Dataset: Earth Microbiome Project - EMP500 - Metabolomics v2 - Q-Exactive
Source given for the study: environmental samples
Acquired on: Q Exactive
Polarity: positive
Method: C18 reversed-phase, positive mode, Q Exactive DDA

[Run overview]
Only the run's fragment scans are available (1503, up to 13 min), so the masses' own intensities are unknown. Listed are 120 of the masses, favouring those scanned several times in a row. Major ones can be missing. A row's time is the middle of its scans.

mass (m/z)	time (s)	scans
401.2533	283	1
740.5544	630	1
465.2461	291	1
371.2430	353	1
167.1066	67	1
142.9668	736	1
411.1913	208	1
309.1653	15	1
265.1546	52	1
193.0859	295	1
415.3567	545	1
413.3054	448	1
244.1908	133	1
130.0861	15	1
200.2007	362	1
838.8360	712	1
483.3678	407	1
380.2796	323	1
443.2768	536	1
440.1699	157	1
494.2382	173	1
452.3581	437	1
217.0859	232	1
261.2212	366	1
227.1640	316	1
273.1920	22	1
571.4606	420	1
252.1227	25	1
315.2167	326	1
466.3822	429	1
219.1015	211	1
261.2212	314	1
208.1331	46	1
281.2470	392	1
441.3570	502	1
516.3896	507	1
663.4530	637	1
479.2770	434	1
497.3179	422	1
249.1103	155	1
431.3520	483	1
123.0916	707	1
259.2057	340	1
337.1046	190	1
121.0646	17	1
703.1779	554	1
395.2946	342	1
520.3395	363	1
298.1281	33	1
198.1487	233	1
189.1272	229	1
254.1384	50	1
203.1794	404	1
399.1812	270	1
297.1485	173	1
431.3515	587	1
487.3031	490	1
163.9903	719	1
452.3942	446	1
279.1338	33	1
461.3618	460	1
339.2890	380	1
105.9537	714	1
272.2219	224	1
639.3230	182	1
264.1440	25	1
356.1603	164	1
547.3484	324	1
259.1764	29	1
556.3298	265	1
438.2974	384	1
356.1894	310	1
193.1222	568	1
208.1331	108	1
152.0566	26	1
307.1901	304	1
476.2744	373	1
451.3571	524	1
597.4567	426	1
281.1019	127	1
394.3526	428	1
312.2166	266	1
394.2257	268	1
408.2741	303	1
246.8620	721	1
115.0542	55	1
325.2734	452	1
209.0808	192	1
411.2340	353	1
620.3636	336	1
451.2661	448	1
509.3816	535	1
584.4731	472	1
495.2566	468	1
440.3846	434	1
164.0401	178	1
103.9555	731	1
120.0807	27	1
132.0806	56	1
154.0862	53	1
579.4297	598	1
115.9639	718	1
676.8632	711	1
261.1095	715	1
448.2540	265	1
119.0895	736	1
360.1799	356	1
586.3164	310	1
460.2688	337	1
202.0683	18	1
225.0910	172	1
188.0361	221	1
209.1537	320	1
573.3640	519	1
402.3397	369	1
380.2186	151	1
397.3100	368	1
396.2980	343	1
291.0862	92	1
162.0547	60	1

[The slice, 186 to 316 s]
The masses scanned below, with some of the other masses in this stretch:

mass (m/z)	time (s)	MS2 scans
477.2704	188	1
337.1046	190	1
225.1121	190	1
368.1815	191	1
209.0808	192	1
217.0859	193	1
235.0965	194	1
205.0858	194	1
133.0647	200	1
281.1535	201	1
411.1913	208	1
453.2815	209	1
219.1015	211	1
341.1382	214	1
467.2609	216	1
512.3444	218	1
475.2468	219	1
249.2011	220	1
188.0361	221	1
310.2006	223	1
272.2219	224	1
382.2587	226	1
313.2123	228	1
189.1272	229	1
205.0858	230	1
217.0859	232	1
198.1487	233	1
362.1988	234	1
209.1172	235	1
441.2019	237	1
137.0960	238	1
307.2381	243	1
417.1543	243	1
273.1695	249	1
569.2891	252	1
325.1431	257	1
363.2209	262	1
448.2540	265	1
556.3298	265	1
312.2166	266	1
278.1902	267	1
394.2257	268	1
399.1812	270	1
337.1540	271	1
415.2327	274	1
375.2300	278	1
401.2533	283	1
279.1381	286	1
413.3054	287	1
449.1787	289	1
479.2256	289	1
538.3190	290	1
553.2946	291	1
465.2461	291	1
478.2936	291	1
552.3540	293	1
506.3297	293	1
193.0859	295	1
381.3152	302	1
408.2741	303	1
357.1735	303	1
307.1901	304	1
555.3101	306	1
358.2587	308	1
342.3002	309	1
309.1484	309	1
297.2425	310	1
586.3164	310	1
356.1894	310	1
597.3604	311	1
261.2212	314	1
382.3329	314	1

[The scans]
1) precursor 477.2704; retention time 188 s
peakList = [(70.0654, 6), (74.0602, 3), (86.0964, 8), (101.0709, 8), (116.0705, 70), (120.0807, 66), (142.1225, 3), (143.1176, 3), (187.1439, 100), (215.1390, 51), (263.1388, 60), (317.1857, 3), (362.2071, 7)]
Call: C24H37N4O6+; most likely C24H36N4O6 as [M+H]+. No structure assigned. Class: Polypeptides.
Candidates for C24H36N4O6 [M+H]+, with the chance of each:
  CCC(C)C(NC(=O)C(N)C(C)O)C(=O)NC(Cc1ccccc1)C(=O)N1CCCC1C(=O)O (in silico), p=0.19
  CC(C)CC(NC(=O)C(N)C(C)O)C(=O)NC(Cc1ccccc1)C(=O)N1CCCC1C(=O)O (in silico), p=0.03
  not listed, p=0.78
Peak formulas, by exact mass:
  70.0654 C4H8N+
  86.0964 C5H12N+
  101.0709 C4H9N2O+
  116.0705 C5H10NO2+
  120.0807 C8H10N+
  187.1439 C9H19N2O2+
  215.1390 C10H19N2O3+
  263.1388 C14H19N2O3+
  362.2071 C19H28N3O4+

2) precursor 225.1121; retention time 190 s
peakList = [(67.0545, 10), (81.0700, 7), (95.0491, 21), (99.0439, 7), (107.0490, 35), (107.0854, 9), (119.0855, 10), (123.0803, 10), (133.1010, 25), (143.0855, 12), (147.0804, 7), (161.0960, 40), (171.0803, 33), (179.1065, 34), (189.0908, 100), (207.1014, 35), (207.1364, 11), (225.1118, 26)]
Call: C12H17O4+; most likely C12H16O4 as [M+H]+. No structure assigned.
Peak formulas, by exact mass:
  67.0545 C5H7+
  81.0700 C6H9+
  95.0491 C6H7O+
  99.0439 C5H7O2+
  107.0490 C7H7O+
  107.0854 C8H11+
  119.0855 C9H11+
  123.0803 C8H11O+
  133.1010 C10H13+ (C2H4O4 lost)
  143.0855 C11H11+
  147.0804 C10H11O+ (C2H6O3 lost)
  161.0960 C11H13O+ (CH2O2 + H2O lost)
  171.0803 C12H11O+ (3 H2O lost)
  179.1065 C11H15O2+ (CH2O2 lost)
  189.0908 C12H13O2+ (2 H2O lost)
  207.1014 C12H15O3+ (H2O lost)
  225.1118 C12H17O4+ precursor

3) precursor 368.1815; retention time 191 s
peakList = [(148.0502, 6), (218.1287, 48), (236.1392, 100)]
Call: C17H26N3O6+; most likely C17H25N3O6 as [M+H]+. No structure assigned. Class: Pyrimidine nucleosides.
Candidates for C17H25N3O6 [M+H]+, with the chance of each:
  CCCCCC(O)c1cnc2ccn(C3OC(CO)C(O)C3O)c(=O)n12 (in silico), p=0.15
  not listed, p=0.85
Peak formulas, by exact mass:
  148.0502 C7H6N3O+
  218.1287 C12H16N3O+
  236.1392 C12H18N3O2+

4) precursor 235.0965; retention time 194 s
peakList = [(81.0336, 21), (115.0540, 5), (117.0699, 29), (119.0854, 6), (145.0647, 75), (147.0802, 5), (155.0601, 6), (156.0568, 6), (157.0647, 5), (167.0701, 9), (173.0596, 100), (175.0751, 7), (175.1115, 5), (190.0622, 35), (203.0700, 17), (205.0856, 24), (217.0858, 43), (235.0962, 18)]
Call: The ion is C13H15O4+.
Peak formulas, by exact mass:
  81.0336 C5H5O+
  115.0540 C9H7+
  117.0699 C9H9+
  119.0854 C9H11+
  145.0647 C10H9O+ (C3H6O3 lost)
  147.0802 C10H11O+ (C3H4O3 lost)
  157.0647 C11H9O+ (C2H6O3 lost)
  167.0701 C9H11O3+ (C4H4O lost)
  173.0596 C11H9O2+ (C2H6O2 lost)
  175.0751 C11H11O2+ (C2H4O2 lost)
  190.0622 C11H10O3+•
  203.0700 C12H11O3+ (CH4O lost)
  205.0856 C12H13O3+ (CH2O lost)
  217.0858 C13H13O3+ (H2O lost)
  235.0962 C13H15O4+ precursor

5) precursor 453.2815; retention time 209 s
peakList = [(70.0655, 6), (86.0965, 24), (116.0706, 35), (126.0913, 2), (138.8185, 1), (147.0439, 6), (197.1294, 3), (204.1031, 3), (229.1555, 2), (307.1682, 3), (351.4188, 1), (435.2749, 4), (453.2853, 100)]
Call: Small ions: 126.0913 C7H12NO+, 116.0706 C5H10NO2+, 86.0965 C5H12N+, 70.0655 C4H8N+.

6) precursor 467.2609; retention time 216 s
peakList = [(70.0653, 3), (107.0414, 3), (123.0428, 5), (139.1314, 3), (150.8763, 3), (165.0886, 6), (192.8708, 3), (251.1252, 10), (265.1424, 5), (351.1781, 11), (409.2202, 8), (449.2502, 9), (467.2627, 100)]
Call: Ion C21H35N6O6+; neutral C21H34N6O6, RDBE 8; structure open.
Peak formulas, by exact mass:
  70.0653 C4H8N+
  123.0428 C5H5N3O+•
  165.0886 C6H9N6+
  251.1252 C10H15N6O2+
  351.1781 C15H23N6O4+
  409.2202 C18H29N6O5+ (C3H6O lost)
  449.2502 C21H33N6O5+ (H2O lost)
  467.2627 C21H35N6O6+ precursor

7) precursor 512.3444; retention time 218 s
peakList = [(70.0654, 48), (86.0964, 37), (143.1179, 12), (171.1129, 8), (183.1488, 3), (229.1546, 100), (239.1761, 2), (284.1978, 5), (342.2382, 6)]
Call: C25H46N5O6+; most likely C25H45N5O6 as [M+H]+. No structure assigned.
Peak formulas, by exact mass:
  70.0654 C4H8N+
  86.0964 C5H12N+
  143.1179 C7H15N2O+
  171.1129 C8H15N2O2+
  229.1546 C11H21N2O3+
  342.2382 C17H32N3O4+

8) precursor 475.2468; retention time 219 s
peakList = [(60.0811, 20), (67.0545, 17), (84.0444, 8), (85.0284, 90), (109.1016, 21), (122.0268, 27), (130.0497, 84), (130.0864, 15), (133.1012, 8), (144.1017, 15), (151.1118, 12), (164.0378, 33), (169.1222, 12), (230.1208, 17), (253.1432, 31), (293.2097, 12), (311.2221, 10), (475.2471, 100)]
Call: C22H39N2O7S+; most likely C22H38N2O7S as [M+H]+. No structure assigned.
Candidates for C22H38N2O7S [M+H]+, with the chance of each:
  CCCCCC=CC(CC(=O)OC(CC(=O)[O-])C[N+](C)(C)C)SCC(NC(C)=O)C(=O)O (in silico), p=0.11
  CCCCCC=CC(CC(=O)OC(CCC(=O)[O-])[N+](C)(C)C)SCC(NC(C)=O)C(=O)O (in silico), p=0.05
  not listed, p=0.84
Peak formulas, by exact mass:
  60.0811 C3H10N+
  67.0545 C5H7+
  84.0444 C4H6NO+
  85.0284 C4H5O2+
  109.1016 C8H13+
  122.0268 C3H8NO2S+
  130.0497 C5H8NO3+
  130.0864 C6H12NO2+
  133.1012 C10H13+
  144.1017 C7H14NO2+
  151.1118 C10H15O+
  164.0378 C5H10NO3S+
  169.1222 C10H17O2+
  230.1208 C11H20NO2S+
  253.1432 C14H21O4+
  311.2221 C18H31O4+
  475.2471 C22H39N2O7S+ precursor

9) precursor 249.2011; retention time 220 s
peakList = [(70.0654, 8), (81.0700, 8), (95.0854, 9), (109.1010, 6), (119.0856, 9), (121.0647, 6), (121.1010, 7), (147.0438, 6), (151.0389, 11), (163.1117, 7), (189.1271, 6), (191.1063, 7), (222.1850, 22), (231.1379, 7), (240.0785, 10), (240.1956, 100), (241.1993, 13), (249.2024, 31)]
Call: No annotation.

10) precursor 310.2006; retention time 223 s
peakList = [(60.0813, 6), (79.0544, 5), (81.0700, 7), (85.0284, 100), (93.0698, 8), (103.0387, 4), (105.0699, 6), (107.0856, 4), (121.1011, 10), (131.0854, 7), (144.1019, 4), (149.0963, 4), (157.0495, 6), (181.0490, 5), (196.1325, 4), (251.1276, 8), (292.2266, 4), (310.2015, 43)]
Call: [M+H]+ of CAR 10:3, C17H27NO4 (rule-based lipid annotation). Double-bond position and branching are not determined.
Peak formulas, by exact mass:
  60.0813 C3H10N+
  79.0544 C6H7+
  81.0700 C6H9+
  85.0284 C4H5O2+
  93.0698 C7H9+
  105.0699 C8H9+
  107.0856 C8H11+
  121.1011 C9H13+
  131.0854 C10H11+
  149.0963 C10H13O+
  157.0495 C7H9O4+
  181.0490 C9H9O4+
  251.1276 C14H19O4+ (C3H9N lost)
  310.2015 C17H28NO4+ precursor

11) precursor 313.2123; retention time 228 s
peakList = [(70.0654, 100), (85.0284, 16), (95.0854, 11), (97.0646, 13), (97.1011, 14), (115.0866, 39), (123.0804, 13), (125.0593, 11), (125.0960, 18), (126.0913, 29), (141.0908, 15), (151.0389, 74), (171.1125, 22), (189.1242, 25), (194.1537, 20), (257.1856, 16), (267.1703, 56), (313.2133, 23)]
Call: C16H29N2O4+; most likely C16H28N2O4 as [M+H]+. No structure assigned.
Candidates for C16H28N2O4 [M+H]+, with the chance of each:
  CCCCCC=CC(=O)NCCCC(NC(=O)CC)C(=O)O (in silico), p=0.19
  CCCCCC=CC(=O)NC(CCCNC(=O)CC)C(=O)O (in silico), p=0.03
  not listed, p=0.78
Peak formulas, by exact mass:
  70.0654 C4H8N+
  85.0284 C4H5O2+
  95.0854 C7H11+
  97.0646 C6H9O+
  97.1011 C7H13+
  115.0866 C5H11N2O+
  123.0804 C8H11O+
  125.0593 C7H9O2+
  125.0960 C8H13O+
  126.0913 C7H12NO+
  141.0908 C8H13O2+
  151.0389 C8H7O3+
  171.1125 C8H15N2O2+
  189.1242 C8H17N2O3+
  194.1537 C12H20NO+
  257.1856 C13H25N2O3+ (C3H4O lost)
  267.1703 C14H23N2O3+ (C2H6O lost)
  313.2133 C16H29N2O4+ precursor

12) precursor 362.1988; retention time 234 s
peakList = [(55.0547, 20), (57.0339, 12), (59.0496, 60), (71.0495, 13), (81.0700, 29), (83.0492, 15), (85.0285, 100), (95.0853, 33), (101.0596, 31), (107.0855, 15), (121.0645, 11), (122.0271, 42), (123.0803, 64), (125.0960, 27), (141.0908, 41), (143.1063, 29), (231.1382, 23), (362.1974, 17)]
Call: Ranked ion formulas (unconfirmed): C17H32NO5S+, score 0.88. The first would be C17H31NO5S as [M+H]+. Assuming C17H32NO5S+: fragments: 231.1382 C15H19O2+, 143.1063 C8H15O2+, 141.0908 C8H13O2+, 125.0960 C8H13O+, 123.0803 C8H11O+, 122.0271 C3H8NO2S+, 121.0645 C8H9O+, 107.0855 C8H11+, 101.0596 C5H9O2+, 95.0853 C7H11+, 85.0285 C4H5O2+, 83.0492 C5H7O+, 81.0700 C6H9+, 71.0495 C4H7O+, 59.0496 C3H7O+, 57.0339 C3H5O+, 55.0547 C4H7+.

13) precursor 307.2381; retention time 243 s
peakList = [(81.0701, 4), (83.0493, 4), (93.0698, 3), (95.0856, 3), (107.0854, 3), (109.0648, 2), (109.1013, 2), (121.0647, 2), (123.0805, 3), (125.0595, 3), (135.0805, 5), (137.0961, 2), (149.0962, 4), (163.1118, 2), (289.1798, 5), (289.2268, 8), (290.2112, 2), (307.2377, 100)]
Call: Ion formula probably C18H31N2O2+.
Peak formulas, by exact mass:
  81.0701 C6H9+
  83.0493 C5H7O+
  93.0698 C7H9+
  95.0856 C7H11+
  107.0854 C8H11+
  109.0648 C7H9O+
  109.1013 C8H13+
  121.0647 C8H9O+
  123.0805 C8H11O+
  125.0595 C7H9O2+
  135.0805 C9H11O+
  137.0961 C9H13O+
  149.0962 C10H13O+
  163.1118 C11H15O+
  289.2268 C18H29N2O+ (H2O lost)
  290.2112 C18H28NO2+ (NH3 lost)
  307.2377 C18H31N2O2+ precursor

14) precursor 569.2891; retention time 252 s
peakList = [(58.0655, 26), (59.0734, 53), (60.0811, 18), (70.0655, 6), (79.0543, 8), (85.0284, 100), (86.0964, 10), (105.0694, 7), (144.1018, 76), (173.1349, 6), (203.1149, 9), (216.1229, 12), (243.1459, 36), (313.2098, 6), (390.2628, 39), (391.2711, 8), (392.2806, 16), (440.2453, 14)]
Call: Precursor loses C5H7NO3 to 440.2453. Small ions: 144.1018 C7H14NO2+, 105.0694 C8H9+, 86.0964 C5H12N+, 85.0284 C4H5O2+, 79.0543 C6H7+, 70.0655 C4H8N+, 60.0811 C3H10N+, 58.0655 C3H8N+. Ranked ion formulas (unconfirmed): C28H45N2O8S+, score 0.34.

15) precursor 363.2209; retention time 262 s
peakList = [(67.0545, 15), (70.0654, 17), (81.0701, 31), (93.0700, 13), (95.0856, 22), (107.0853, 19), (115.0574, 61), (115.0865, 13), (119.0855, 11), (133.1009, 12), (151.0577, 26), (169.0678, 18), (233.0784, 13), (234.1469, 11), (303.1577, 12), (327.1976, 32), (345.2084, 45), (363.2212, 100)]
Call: Small ions: 133.1009 C10H13+, 119.0855 C9H11+, 115.0865 C5H11N2O+, 107.0853 C8H11+, 95.0856 C7H11+, 93.0700 C7H9+, 81.0701 C6H9+, 70.0654 C4H8N+, 67.0545 C5H7+.

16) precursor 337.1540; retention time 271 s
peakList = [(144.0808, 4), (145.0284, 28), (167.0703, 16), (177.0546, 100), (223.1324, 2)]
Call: [M+H]+ of C20H20N2O3, probably COc1cc(C=CC(=O)NCCc2c[nH]c3ccccc23)ccc1O.
Candidates for C20H20N2O3 [M+H]+, with the chance of each:
  COc1cc(C=CC(=O)NCCc2c[nH]c3ccccc23)ccc1O, p=0.74
  not listed, p=0.26
Peak formulas, by exact mass:
  144.0808 C10H10N+
  145.0284 C9H5O2+
  167.0703 C9H11O3+
  177.0546 C10H9O3+ feruloyl acylium

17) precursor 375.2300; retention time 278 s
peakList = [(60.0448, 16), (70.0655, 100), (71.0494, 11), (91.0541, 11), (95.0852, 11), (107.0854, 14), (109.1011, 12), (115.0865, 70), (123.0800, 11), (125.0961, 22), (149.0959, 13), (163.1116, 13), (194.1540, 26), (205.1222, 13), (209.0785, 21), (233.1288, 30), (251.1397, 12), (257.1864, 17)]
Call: Small ions: 163.1116 C11H15O+, 149.0959 C10H13O+, 125.0961 C8H13O+, 123.0800 C8H11O+, 115.0865 C5H11N2O+, 109.1011 C8H13+, 107.0854 C8H11+, 95.0852 C7H11+, 91.0541 C7H7+, 71.0494 C4H7O+, 70.0655 C4H8N+, 60.0448 C2H6NO+.

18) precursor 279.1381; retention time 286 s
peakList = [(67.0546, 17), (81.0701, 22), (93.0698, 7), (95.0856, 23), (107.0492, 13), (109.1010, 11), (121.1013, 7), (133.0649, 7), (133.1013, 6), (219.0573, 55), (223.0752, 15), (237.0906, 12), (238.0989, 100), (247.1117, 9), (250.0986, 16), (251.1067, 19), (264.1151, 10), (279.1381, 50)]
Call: Ion formula probably C19H19O2+.
Peak formulas, by exact mass:
  67.0546 C5H7+
  81.0701 C6H9+
  93.0698 C7H9+
  95.0856 C7H11+
  107.0492 C7H7O+
  109.1010 C8H13+
  121.1013 C9H13+
  133.0649 C9H9O+
  133.1013 C10H13+
  223.0752 C15H11O2+ (C4H8 lost)
  237.0906 C16H13O2+ (C3H6 lost)
  238.0989 C16H14O2+•
  247.1117 C18H15O+ (CH4O lost)
  250.0986 C17H14O2+•
  251.1067 C17H15O2+ (C2H4 lost)
  264.1151 C18H16O2+•
  279.1381 C19H19O2+ precursor

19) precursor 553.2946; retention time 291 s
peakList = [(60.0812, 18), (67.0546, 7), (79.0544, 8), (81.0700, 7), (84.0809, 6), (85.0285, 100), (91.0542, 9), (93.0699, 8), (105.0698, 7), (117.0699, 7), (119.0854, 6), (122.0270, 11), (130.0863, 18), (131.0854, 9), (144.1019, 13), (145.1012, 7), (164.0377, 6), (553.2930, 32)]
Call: Ion formula probably C28H45N2O7S+. Another ion of the same compound would help confirm this.
Peak formulas, by exact mass:
  60.0812 C3H10N+
  67.0546 C5H7+
  79.0544 C6H7+
  81.0700 C6H9+
  84.0809 C5H10N+
  85.0285 C4H5O2+
  91.0542 C7H7+
  93.0699 C7H9+
  105.0698 C8H9+
  117.0699 C9H9+
  119.0854 C9H11+
  122.0270 C3H8NO2S+
  130.0863 C6H12NO2+
  131.0854 C10H11+
  144.1019 C7H14NO2+
  145.1012 C11H13+
  164.0377 C5H10NO3S+
  553.2930 C28H45N2O7S+ precursor

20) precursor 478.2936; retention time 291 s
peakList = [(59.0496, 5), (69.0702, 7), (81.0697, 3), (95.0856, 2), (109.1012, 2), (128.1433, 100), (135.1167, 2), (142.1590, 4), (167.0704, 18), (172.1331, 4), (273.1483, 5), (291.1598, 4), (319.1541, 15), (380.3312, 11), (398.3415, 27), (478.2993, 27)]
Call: Small ions: 167.0704 C9H11O3+, 128.1433 C8H18N+, 69.0702 C5H9+, 59.0496 C3H7O+. Ranked ion formulas (unconfirmed): C23H45NO7P+, score 0.16.

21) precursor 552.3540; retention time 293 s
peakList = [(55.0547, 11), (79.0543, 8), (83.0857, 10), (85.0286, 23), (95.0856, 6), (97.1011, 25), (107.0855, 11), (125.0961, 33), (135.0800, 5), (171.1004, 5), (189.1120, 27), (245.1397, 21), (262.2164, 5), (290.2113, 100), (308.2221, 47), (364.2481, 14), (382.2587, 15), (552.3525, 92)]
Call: Ranked ion formulas (unconfirmed): C30H50NO8+, score 0.84. Assuming C30H50NO8+: fragments: 382.2587 C21H36NO5+, 364.2481 C21H34NO4+, 308.2221 C18H30NO3+, 290.2113 C18H28NO2+, 262.2164 C17H28NO+, 189.1120 C9H17O4+, 135.0800 C9H11O+, 125.0961 C8H13O+, 107.0855 C8H11+, 97.1011 C7H13+, 95.0856 C7H11+, 85.0286 C4H5O2+, 83.0857 C6H11+, 79.0543 C6H7+, 55.0547 C4H7+.

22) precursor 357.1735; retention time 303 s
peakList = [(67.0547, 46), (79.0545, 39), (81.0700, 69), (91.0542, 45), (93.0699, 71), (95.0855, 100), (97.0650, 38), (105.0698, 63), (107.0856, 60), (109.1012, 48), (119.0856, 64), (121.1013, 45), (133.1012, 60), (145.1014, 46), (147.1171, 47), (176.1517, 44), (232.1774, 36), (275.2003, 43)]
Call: Small ions: 147.1171 C11H15+, 145.1014 C11H13+, 133.1012 C10H13+, 121.1013 C9H13+, 119.0856 C9H11+, 109.1012 C8H13+, 107.0856 C8H11+, 105.0698 C8H9+, 97.0650 C6H9O+, 95.0855 C7H11+, 93.0699 C7H9+, 91.0542 C7H7+, 81.0700 C6H9+, 79.0545 C6H7+, 67.0547 C5H7+.

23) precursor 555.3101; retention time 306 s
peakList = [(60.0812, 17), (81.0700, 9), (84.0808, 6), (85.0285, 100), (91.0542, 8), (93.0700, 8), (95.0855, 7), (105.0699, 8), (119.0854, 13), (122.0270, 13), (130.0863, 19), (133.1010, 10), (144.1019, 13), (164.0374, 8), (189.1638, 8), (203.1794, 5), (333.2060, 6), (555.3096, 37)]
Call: Ranked ion formulas (unconfirmed): C28H47N2O7S+, score 0.68. Assuming C28H47N2O7S+: peaks explained: 333.2060 C20H29O4+, 203.1794 C15H23+, 189.1638 C14H21+, 164.0374 C5H10NO3S+, 144.1019 C7H14NO2+, 133.1010 C10H13+, 130.0863 C6H12NO2+, 122.0270 C3H8NO2S+, 119.0854 C9H11+, 105.0699 C8H9+, 95.0855 C7H11+, 93.0700 C7H9+, 91.0542 C7H7+, 85.0285 C4H5O2+, 84.0808 C5H10N+, 81.0700 C6H9+, 60.0812 C3H10N+.

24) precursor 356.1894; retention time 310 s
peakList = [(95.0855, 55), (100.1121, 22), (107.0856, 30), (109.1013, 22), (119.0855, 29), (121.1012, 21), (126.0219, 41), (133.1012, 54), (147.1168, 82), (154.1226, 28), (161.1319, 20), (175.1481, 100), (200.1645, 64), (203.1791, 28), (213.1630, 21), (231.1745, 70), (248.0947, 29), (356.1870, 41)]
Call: Ranked ion formulas (unconfirmed): C18H30NO4S+, score 0.70. The first would be C18H29NO4S as [M+H]+. Assuming C18H30NO4S+: fragments: 248.0947 C10H18NO4S+, 231.1745 C16H23O+, 213.1630 C16H21+, 203.1791 C15H23+, 200.1645 C11H22NO2+, 175.1481 C13H19+, 161.1319 C12H17+, 154.1226 C9H16NO+, 147.1168 C11H15+, 133.1012 C10H13+, 126.0219 C2H8NO3S+, 121.1012 C9H13+, 119.0855 C9H11+, 109.1013 C8H13+, 107.0856 C8H11+, 100.1121 C6H14N+, 95.0855 C7H11+. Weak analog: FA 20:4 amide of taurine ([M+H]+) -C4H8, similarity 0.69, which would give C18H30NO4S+.

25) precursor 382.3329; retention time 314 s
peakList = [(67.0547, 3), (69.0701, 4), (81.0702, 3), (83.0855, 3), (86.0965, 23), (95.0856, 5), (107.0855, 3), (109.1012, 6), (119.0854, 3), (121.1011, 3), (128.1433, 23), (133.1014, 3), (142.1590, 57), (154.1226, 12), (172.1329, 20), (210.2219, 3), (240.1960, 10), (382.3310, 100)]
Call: Ion formula probably C23H44NO3+. This scan alone may not settle the call.
Peak formulas, by exact mass:
  67.0547 C5H7+
  69.0701 C5H9+
  81.0702 C6H9+
  83.0855 C6H11+
  86.0965 C5H12N+
  95.0856 C7H11+
  107.0855 C8H11+
  109.1012 C8H13+
  119.0854 C9H11+
  121.1011 C9H13+
  128.1433 C8H18N+
  133.1014 C10H13+
  142.1590 C9H20N+
  154.1226 C9H16NO+
  172.1329 C9H18NO2+
  210.2219 C14H28N+
  240.1960 C14H26NO2+
  382.3310 C23H44NO3+ precursor

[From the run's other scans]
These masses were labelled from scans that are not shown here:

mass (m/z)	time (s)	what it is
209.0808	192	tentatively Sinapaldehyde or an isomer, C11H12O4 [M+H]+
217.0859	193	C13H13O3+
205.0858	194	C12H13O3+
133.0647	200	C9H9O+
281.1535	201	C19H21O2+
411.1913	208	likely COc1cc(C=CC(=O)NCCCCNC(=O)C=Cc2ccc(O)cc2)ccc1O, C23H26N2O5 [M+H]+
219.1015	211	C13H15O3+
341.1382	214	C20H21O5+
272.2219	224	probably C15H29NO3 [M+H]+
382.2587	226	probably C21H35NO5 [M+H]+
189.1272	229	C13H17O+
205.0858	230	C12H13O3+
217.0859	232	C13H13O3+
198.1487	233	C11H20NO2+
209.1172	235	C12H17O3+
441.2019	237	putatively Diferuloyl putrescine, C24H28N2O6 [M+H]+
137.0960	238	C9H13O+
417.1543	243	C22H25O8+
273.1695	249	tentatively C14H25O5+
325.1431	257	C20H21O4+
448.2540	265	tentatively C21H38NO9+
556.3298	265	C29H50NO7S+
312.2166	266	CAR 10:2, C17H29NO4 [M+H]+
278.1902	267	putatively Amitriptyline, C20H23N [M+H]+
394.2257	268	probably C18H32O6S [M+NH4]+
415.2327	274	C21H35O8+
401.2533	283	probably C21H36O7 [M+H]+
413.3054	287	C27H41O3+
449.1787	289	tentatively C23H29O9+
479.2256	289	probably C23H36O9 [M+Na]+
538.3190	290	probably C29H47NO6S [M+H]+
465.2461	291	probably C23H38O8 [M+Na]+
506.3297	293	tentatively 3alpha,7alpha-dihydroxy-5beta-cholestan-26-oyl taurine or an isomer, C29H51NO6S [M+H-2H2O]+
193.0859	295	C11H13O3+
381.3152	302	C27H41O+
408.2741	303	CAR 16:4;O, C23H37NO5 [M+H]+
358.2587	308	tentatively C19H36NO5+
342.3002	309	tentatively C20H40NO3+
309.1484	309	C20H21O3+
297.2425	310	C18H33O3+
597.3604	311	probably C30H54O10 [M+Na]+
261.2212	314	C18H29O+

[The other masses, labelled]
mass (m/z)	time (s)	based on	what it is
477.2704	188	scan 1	probably C24H36N4O6 [M+H]+
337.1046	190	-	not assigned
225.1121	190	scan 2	probably C12H16O4 [M+H]+
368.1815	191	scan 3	probably C17H25N3O6 [M+H]+
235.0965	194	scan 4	C13H15O4+
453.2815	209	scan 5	not assigned
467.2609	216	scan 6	C21H35N6O6+
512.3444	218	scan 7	probably C25H45N5O6 [M+H]+
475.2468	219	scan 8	probably C22H38N2O7S [M+H]+
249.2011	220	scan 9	not assigned
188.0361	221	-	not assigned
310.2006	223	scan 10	CAR 10:3, C17H27NO4 [M+H]+
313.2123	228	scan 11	probably C16H28N2O4 [M+H]+
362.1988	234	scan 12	not assigned
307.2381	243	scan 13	tentatively C18H31N2O2+
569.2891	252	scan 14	not assigned
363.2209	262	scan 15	not assigned
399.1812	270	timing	probably [M+Na]+ of the molecule that gives 394.2257 (C18H32O6S)
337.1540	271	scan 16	likely COc1cc(C=CC(=O)NCCc2c[nH]c3ccccc23)ccc1O, C20H20N2O3 [M+H]+
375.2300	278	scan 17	not assigned
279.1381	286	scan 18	tentatively C19H19O2+
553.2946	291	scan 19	tentatively C28H45N2O7S+
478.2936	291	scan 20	not assigned
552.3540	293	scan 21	not assigned
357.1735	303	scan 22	not assigned
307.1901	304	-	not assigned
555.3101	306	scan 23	not assigned
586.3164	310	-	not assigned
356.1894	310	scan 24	not assigned
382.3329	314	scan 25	tentatively C23H44NO3+

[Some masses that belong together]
- At 268 s, 2 masses probably come from one molecule, C18H32O6S: 394.2257 [M+NH4]+ and 399.1812 [M+Na]+.